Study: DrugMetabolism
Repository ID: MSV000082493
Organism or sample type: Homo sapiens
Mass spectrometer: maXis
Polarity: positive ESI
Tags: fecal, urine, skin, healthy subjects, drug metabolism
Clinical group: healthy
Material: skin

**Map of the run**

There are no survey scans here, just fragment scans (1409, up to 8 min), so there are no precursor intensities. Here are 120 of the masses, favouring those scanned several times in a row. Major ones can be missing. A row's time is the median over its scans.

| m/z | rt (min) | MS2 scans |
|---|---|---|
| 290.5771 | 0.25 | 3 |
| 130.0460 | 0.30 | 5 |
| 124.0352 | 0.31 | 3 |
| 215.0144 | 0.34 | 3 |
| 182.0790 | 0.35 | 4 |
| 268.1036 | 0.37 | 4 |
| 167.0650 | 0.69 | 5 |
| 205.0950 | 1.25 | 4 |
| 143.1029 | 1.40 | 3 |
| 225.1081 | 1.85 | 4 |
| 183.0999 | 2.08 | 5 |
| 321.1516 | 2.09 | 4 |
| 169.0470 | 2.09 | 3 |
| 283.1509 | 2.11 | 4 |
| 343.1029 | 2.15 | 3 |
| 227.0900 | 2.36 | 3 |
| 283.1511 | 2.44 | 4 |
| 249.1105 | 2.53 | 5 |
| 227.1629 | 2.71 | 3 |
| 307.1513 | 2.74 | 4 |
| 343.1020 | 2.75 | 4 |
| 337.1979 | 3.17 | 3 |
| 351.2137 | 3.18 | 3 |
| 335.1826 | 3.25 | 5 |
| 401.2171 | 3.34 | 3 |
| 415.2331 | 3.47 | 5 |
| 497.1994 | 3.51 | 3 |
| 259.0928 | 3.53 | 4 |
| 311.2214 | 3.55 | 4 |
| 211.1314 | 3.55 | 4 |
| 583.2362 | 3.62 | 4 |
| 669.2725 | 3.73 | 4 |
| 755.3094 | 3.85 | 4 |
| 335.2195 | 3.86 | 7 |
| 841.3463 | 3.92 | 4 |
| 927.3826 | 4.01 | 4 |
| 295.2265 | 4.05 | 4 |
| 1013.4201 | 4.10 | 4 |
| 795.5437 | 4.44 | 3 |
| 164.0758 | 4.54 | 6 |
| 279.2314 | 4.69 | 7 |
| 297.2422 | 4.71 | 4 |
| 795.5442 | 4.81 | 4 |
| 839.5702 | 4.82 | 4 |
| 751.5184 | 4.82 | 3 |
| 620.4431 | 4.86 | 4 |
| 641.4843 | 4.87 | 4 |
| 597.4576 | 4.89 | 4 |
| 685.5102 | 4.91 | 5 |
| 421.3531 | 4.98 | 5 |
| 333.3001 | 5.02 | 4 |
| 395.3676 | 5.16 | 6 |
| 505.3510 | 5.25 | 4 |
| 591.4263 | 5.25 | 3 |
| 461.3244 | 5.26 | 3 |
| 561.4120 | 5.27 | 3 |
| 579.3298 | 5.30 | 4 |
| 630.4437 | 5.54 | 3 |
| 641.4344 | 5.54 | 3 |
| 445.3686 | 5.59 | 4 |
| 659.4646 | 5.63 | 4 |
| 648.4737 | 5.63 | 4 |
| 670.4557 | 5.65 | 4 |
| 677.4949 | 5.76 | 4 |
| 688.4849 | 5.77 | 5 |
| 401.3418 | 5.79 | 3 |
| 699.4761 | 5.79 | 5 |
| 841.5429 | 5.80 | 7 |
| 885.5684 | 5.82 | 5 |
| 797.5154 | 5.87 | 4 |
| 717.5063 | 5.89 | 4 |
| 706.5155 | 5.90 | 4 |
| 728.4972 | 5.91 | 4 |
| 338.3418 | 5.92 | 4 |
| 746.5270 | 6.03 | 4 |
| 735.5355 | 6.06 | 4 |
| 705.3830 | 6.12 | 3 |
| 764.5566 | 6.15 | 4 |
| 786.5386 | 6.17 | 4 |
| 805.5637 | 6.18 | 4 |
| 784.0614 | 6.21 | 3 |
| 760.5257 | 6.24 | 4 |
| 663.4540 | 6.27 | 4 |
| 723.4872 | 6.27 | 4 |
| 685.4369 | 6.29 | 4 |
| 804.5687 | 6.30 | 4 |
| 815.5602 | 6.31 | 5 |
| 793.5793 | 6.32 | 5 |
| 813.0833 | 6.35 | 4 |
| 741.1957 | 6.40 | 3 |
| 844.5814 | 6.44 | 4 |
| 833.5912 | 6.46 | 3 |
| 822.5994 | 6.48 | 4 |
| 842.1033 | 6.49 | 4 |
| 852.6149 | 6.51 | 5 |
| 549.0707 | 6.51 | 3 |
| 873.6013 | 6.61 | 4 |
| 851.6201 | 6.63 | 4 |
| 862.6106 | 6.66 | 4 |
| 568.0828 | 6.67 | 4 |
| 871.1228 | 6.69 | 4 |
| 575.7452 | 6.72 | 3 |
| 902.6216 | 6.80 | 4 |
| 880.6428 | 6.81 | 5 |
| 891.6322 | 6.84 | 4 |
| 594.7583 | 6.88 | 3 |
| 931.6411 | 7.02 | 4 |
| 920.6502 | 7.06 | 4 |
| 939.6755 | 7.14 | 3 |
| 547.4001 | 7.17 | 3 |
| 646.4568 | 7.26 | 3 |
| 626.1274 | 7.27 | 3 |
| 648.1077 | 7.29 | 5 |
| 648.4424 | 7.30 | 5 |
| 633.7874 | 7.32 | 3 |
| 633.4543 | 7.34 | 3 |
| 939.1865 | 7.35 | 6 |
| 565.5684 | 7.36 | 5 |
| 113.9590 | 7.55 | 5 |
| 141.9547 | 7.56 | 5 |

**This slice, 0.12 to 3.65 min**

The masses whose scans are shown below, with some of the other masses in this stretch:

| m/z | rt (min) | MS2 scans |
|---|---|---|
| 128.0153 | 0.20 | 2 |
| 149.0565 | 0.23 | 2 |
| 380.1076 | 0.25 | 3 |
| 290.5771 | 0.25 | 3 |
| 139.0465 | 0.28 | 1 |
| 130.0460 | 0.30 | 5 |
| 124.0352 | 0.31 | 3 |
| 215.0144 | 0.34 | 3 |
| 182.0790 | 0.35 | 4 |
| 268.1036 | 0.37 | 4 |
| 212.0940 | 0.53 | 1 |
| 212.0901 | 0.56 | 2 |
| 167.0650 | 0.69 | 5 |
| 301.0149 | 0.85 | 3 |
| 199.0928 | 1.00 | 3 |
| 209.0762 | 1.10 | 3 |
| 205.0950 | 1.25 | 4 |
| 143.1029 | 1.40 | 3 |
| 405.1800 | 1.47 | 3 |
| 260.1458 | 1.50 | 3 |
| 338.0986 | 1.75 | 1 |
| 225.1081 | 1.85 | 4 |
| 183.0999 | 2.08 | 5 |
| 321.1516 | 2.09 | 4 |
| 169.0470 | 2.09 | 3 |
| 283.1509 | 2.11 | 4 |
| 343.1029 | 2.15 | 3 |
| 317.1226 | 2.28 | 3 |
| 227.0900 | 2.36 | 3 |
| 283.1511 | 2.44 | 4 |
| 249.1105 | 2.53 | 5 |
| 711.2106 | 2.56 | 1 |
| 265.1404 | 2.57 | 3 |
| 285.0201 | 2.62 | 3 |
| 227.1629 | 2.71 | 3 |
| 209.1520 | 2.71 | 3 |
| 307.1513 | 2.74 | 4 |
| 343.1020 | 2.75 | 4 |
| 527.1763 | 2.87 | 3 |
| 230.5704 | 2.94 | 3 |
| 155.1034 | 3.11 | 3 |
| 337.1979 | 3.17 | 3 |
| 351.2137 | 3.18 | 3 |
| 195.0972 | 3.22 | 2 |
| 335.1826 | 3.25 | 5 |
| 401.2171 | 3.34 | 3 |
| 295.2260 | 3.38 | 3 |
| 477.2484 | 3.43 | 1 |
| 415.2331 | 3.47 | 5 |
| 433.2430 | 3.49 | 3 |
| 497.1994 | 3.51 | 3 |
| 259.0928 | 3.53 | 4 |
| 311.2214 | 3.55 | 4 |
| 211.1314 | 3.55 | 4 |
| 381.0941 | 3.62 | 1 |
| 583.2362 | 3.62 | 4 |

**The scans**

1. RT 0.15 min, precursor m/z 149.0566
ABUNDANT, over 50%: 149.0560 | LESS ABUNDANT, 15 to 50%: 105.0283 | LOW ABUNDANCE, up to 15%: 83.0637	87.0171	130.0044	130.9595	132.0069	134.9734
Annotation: Best ion formula, uncertain: C7H10NaO2+. A better scan would help confirm this.

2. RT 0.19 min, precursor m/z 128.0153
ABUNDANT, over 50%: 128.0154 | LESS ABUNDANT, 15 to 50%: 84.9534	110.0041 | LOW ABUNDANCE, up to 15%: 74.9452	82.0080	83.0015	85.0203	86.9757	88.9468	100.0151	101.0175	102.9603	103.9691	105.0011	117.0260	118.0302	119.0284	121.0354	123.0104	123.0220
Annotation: Ion formula C5H6NOS+; adduct and structure open. A better scan would help confirm this.

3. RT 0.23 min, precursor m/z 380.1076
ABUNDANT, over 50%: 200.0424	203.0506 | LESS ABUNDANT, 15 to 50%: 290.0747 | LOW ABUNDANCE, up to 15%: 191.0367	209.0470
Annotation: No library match. Candidate ion formulas, none certain: C16H18N3O8+, score 0.44. Neutral losses: C6H12O6 to 200.0424.

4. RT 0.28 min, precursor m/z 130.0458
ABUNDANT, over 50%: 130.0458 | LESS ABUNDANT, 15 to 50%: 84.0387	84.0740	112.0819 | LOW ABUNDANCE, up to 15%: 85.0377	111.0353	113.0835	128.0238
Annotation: Best ion formula, uncertain: C3H9NNaO3+. A better scan would help confirm this.

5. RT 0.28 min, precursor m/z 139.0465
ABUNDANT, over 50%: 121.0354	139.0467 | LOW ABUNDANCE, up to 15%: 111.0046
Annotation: Best ion formula, uncertain: C4H8N2NaO2+. Confidence 0.60.
Fragment ions:
- 139.0467 precursor
- 121.0354 C4H6N2NaO+

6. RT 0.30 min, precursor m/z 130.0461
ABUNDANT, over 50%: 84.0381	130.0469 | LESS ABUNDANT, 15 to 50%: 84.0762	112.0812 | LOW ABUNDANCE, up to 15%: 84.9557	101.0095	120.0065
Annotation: Best ion formula, uncertain: C3H9NNaO3+. A better scan would help confirm this.

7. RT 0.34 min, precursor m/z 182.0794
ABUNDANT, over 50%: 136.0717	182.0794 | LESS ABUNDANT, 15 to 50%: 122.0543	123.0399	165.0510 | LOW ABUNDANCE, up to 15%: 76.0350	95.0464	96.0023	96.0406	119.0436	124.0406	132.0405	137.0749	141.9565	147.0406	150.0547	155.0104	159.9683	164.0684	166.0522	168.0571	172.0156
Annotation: Ion formula C9H12NO3+; adduct and structure open. A better scan would help confirm this.

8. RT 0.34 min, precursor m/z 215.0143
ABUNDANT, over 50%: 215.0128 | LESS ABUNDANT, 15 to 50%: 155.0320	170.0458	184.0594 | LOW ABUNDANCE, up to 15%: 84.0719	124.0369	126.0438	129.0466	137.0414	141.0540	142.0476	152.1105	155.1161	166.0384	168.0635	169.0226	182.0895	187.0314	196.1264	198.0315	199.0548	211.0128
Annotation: Ion formula C6H8NaO7+; adduct and structure open. This ion alone may not settle the call.

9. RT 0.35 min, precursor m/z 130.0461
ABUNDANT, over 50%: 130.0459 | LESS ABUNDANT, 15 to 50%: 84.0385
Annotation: Best ion formula, uncertain: C3H9NNaO3+. A better scan would help confirm this.

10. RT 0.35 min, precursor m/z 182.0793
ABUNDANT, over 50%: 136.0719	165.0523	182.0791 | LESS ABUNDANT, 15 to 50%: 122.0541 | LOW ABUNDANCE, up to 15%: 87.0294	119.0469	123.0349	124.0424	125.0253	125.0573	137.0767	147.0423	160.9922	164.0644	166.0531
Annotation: Ion formula C9H12NO3+; adduct and structure open. A better scan would help confirm this.

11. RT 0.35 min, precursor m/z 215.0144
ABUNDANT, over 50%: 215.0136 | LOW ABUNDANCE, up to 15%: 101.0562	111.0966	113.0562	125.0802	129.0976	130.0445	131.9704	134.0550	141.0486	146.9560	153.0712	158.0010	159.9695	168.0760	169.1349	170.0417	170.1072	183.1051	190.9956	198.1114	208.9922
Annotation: Best ion formula, uncertain: C6H8NaO7+. This ion alone may not settle the call.

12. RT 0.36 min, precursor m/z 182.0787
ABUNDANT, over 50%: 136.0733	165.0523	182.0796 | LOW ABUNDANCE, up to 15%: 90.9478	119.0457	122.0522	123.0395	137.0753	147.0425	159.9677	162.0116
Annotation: Best ion formula, uncertain: C7H13NNaO3+. A better scan would help confirm this. Confidence 0.76.
Fragment ions:
- 182.0796 precursor
- 165.0523 C7H10NaO3+
- 136.0733 C6H11NNaO+
- 123.0395 C5H8NaO2+
- 119.0457 C6H8NaO+

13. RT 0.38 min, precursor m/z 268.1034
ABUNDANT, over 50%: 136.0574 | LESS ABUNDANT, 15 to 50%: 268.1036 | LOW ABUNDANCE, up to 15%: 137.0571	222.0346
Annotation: Best ion formula, uncertain: C10H14N5O4+. Confidence 0.58.

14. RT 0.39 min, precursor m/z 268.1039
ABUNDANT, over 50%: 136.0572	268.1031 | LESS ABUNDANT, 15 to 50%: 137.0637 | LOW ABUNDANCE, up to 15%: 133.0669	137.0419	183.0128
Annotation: Tentatively Adenosine, Nc1ncnc2c1ncn2C1OC(CO)C(O)C1O or a related isomer (C10H13N5O4, [M+H]+). A better scan would help confirm this. Confidence 0.61.
Ranked candidates for C10H13N5O4 [M+H]+:
- Adenosine, Nc1ncnc2c1ncn2C1OC(CO)C(O)C1O, p=30%
- not listed, p=70%
Fragment ions:
- 268.1031 precursor
- 183.0128 C5H3N4O4+

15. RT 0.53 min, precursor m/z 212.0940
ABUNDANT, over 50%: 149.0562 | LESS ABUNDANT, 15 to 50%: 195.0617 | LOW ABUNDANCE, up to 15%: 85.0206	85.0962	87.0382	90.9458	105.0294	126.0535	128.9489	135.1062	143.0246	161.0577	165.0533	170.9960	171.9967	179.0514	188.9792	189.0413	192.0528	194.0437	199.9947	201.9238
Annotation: Best ion formula, uncertain: C10H14NO4+. A better scan would help confirm this.

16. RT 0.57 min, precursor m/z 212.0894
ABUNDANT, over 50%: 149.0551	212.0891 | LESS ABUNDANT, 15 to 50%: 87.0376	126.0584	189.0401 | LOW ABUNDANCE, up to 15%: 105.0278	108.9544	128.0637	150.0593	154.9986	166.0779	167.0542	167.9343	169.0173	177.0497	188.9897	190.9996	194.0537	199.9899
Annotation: Best ion formula, uncertain: C10H14NO4+. A better scan would help confirm this. Some main peaks are unassigned, so the spectrum may be mixed.

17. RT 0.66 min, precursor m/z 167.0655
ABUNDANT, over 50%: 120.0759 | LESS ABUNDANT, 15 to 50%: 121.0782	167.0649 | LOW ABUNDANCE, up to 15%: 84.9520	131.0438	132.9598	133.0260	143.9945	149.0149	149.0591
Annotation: Best ion formula, uncertain: C4H11N2O5+. This ion alone may not settle the call.

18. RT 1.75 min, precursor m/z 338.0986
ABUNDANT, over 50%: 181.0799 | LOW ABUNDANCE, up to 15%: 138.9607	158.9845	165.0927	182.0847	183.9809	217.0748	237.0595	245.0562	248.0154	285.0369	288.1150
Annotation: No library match. Candidate ion formulas, none certain: C15H17FN3O3S+, score 0.89. The first would be C15H16FN3O3S as [M+H]+. Under C15H17FN3O3S+: assigned product ions: 288.1150 C15H15FN3O2+, 248.0154 C12H7FNO2S+, 217.0748 C12H10FN2O+, 158.9845 C4H3N2O3S+.

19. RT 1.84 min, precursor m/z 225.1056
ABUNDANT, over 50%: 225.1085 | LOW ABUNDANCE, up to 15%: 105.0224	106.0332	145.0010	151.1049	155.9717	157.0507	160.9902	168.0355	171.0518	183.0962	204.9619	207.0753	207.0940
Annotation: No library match. Formula: undetermined. Neutral losses: H2O to 207.0940, C2H2O3 to 151.1049.

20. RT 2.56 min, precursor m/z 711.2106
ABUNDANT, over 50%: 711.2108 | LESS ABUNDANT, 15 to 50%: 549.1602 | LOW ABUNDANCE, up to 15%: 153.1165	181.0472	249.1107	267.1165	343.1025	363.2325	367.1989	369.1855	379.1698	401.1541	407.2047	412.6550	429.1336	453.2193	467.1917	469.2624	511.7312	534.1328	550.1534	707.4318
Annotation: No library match. Candidate ion formulas, none certain: C25H44O21P+, score 0.14. Neutral losses: C6H10O5 to 549.1602.

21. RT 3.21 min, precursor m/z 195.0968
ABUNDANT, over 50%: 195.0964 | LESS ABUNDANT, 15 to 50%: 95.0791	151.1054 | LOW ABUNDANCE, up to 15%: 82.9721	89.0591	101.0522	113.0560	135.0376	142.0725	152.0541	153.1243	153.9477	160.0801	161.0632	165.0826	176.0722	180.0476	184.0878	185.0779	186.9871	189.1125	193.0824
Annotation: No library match. Formula: undetermined. Neutral losses: CO2 to 151.1054. Small ions: 151.1054 C5H15N2O3+, 89.0591 C4H9O2+. Often a marker: 89.0591 (polyethylene glycol unit); isomers are possible.

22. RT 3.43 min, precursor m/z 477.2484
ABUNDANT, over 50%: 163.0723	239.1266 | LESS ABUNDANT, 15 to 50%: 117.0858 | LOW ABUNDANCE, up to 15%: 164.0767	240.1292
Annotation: Best ion formula, uncertain: C26H37O8+. A better scan would help confirm this. Some main peaks are unassigned, so the spectrum may be mixed.

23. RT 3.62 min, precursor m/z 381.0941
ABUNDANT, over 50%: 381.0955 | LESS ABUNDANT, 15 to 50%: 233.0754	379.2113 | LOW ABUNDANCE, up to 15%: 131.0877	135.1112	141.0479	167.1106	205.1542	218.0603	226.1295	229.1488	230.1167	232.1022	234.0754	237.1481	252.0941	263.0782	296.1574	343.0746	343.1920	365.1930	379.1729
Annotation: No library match. Formula: undetermined. Small ions: 135.1112 C5H15N2O2+.

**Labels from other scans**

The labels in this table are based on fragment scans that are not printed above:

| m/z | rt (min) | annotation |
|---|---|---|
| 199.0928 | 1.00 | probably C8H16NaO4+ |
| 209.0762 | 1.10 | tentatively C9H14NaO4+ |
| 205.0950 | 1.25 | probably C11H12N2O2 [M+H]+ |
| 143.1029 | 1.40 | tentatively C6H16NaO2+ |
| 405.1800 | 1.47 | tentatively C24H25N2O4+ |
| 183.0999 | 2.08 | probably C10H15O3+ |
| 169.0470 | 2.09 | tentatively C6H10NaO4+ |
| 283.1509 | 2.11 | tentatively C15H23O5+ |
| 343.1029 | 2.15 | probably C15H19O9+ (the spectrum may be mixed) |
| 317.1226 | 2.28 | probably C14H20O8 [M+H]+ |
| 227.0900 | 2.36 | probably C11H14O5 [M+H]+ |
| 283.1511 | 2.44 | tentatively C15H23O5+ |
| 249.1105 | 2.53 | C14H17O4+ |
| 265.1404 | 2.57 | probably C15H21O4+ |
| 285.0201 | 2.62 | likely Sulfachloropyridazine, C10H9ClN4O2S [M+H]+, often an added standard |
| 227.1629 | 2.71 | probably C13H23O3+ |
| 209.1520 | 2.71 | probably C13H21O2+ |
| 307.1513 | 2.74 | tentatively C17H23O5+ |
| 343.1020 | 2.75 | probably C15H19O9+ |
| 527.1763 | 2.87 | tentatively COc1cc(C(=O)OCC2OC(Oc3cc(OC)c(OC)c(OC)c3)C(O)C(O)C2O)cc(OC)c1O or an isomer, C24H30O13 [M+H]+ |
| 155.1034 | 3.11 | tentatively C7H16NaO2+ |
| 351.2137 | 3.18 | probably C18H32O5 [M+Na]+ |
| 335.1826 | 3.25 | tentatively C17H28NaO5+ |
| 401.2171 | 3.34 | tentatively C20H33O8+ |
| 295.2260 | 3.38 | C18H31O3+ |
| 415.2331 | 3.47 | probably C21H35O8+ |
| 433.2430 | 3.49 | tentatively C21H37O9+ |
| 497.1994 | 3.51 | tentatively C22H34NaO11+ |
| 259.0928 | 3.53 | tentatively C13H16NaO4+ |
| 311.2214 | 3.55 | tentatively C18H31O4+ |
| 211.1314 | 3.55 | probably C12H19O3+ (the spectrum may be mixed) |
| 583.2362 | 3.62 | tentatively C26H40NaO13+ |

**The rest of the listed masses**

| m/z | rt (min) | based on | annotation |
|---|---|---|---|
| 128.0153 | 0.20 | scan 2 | probably C5H6NOS+ |
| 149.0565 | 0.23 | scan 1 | tentatively C7H10NaO2+ |
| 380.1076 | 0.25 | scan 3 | unassigned |
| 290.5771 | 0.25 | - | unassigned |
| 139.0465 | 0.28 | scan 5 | tentatively C4H8N2NaO2+ |
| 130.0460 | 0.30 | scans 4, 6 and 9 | tentatively C3H9NNaO3+ |
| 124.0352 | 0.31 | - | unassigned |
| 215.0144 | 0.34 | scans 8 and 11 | probably C6H8NaO7+ |
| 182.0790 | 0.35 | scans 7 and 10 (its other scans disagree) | probably C9H12NO3+ |
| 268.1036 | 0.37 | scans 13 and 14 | tentatively Adenosine or an isomer, C10H13N5O4 [M+H]+ |
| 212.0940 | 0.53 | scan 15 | tentatively C10H14NO4+ |
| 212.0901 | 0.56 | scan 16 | tentatively C10H14NO4+ (the spectrum may be mixed) |
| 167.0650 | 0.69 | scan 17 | tentatively C4H11N2O5+ |
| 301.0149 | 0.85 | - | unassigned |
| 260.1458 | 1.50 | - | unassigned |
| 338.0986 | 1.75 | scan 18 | unassigned |
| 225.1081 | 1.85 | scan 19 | unassigned |
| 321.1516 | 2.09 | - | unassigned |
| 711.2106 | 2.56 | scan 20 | unassigned |
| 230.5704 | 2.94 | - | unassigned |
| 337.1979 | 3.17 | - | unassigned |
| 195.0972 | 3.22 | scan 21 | unassigned |
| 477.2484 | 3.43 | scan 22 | tentatively C26H37O8+ (the spectrum may be mixed) |
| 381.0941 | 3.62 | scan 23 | unassigned |